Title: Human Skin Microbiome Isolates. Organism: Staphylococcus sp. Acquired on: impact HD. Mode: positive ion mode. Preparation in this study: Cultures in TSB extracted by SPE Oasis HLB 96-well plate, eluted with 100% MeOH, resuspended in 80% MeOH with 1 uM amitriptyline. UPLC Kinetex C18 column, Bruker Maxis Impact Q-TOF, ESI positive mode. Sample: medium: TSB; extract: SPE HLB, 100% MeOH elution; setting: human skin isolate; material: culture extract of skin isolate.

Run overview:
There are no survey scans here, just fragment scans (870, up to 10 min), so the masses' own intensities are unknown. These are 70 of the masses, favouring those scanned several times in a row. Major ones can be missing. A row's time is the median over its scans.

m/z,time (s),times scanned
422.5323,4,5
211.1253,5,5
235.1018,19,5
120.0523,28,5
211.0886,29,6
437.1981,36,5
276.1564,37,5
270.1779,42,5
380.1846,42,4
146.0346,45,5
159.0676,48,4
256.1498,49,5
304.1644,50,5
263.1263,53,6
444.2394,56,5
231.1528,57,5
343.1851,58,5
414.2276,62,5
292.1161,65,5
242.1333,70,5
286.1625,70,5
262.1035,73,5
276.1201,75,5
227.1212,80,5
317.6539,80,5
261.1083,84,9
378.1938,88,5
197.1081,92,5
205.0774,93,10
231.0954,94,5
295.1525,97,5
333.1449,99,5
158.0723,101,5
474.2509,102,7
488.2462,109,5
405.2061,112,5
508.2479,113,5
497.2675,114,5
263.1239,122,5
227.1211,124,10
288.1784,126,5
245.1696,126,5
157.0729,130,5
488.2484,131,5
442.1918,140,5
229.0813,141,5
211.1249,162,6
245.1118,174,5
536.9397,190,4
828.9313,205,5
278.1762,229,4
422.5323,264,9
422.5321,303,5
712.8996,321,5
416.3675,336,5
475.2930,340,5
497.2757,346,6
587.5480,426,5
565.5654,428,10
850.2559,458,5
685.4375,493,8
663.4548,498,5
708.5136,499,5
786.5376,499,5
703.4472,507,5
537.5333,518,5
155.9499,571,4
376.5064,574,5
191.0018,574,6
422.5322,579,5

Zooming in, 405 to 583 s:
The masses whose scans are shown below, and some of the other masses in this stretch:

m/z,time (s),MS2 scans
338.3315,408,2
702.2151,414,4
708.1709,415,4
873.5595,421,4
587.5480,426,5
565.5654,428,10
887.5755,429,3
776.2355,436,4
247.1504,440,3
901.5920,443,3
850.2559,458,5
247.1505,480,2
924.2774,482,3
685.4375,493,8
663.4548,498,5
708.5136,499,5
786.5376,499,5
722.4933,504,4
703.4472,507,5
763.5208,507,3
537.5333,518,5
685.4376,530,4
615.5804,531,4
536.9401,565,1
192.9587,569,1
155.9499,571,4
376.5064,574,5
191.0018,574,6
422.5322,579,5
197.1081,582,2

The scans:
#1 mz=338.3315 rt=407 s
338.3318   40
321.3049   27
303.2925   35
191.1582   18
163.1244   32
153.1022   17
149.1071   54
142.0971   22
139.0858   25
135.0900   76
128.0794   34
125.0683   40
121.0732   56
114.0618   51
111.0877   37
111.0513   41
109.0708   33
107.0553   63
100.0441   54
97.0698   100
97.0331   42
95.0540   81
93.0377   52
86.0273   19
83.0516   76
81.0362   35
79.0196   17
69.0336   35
Mass differences fit NH3 to 321.3049. Fragments with one fitting formula: 69.0336 C4H5O+. No confident formula. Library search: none.

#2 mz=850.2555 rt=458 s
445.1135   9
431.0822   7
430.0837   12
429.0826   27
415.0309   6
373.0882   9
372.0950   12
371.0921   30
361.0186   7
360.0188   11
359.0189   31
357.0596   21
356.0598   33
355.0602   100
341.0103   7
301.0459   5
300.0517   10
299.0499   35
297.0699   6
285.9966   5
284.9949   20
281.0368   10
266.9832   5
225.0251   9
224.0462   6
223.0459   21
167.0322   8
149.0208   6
Tentative composition C42H44NO18+. This ion alone may not settle the call. (p = 0.78).
Peak assignments: m/z 445.1135 C22H21O10+; m/z 431.0822 C17H19O13+; m/z 429.0826 C21H17O10+; m/z 415.0309 C19H11O11+; m/z 371.0921 C23H15O5+; m/z 361.0186 C16H9O10+; m/z 360.0188 C12H10NO12+; m/z 357.0596 C18H13O8+; m/z 225.0251 C6H9O9+

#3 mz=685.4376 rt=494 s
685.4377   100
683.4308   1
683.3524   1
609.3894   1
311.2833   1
The ion is C42H63NaO4P+. This ion alone may not settle the call.

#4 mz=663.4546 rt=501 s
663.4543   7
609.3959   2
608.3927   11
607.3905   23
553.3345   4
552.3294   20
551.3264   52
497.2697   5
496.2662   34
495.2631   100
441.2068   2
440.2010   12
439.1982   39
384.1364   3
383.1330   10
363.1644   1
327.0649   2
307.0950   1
The ion is C42H64O4P+. A better scan would help confirm this.

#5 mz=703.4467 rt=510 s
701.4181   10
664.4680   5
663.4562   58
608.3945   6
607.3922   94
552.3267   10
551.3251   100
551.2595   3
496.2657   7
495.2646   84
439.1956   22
Tentative composition C42H65NaO5P+. (p = 0.87).
Peak assignments: m/z 607.3922 C38H56O4P+ loss of C4H9NaO; m/z 551.3251 C32H49NaO4P+

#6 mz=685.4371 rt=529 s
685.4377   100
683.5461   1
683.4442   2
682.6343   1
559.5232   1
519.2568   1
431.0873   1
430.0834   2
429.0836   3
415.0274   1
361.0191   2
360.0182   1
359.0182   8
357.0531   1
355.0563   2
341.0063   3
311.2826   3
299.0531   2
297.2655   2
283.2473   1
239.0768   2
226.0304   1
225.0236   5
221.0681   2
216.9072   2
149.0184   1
Tentative composition C42H63NaO4P+. This ion alone may not settle the call.

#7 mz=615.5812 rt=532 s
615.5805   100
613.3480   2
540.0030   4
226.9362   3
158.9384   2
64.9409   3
Likely inorganic or metal-containing ion. (p = 0.80)

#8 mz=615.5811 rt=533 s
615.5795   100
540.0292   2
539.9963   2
Likely inorganic or metal-containing ion. A better scan would help confirm this. (p = 0.78)

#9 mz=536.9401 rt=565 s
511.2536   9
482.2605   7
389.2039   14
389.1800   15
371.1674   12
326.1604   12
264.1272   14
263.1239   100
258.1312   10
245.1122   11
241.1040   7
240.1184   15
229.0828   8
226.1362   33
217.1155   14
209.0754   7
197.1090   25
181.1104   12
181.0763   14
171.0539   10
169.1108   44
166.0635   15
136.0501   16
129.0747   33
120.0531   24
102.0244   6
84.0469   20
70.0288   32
Fragments with one fitting formula: 136.0501 C6H6N3O+, 70.0288 C3H4NO+. No confident formula. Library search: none.

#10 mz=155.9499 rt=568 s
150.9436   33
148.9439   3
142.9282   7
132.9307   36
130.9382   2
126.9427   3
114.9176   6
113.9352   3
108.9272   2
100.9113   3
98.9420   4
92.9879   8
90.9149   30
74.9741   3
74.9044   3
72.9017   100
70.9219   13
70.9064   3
Likely inorganic or metal-containing ion. (p = 0.80)

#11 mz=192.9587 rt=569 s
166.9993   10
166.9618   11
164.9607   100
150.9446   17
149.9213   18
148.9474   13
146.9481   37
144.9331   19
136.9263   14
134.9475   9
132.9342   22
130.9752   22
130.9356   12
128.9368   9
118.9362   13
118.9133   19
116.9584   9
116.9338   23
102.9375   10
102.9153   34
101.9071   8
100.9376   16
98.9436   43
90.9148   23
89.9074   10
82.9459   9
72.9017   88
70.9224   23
Likely inorganic or metal-containing ion. (p = 0.80)

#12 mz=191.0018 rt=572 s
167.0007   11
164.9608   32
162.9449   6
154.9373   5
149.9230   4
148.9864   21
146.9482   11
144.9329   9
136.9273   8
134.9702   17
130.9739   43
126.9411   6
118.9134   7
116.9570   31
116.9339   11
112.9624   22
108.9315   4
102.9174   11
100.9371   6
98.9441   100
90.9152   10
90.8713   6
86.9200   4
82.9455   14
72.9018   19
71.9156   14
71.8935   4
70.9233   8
Likely inorganic or metal-containing ion. (p = 0.80)

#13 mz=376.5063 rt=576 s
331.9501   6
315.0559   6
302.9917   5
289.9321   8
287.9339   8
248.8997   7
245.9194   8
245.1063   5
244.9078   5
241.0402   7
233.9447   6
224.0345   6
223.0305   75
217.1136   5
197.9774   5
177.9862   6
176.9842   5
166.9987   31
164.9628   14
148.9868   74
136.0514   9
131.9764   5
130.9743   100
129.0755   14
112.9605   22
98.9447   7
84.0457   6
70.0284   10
Likely inorganic or metal-containing ion. A better scan would help confirm this. (p = 0.76)

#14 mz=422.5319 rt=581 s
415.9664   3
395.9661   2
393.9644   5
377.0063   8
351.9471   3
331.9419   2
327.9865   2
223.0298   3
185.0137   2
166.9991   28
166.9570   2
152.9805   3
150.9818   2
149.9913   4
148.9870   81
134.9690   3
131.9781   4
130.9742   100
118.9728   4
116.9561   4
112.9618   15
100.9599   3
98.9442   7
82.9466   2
Likely inorganic or metal-containing ion. (p = 0.80)

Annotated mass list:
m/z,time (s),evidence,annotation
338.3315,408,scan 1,unassigned
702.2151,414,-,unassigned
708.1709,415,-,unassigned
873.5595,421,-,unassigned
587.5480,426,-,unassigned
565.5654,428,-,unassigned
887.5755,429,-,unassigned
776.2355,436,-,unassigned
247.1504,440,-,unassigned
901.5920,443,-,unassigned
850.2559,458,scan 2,tentatively C42H44NO18+
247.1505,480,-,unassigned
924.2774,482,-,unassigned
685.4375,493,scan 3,probably C42H63NaO4P+
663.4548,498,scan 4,probably C42H64O4P+
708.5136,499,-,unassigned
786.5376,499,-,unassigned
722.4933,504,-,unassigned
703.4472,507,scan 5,tentatively C42H65NaO5P+
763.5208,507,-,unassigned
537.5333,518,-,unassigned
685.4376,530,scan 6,tentatively C42H63NaO4P+
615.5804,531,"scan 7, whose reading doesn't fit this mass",unassigned
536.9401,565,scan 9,unassigned
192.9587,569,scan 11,probably an inorganic or metal-containing ion
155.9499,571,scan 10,probably an inorganic or metal-containing ion
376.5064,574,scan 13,probably an inorganic or metal-containing ion
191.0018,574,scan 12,probably an inorganic or metal-containing ion
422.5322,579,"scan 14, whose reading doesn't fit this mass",unassigned
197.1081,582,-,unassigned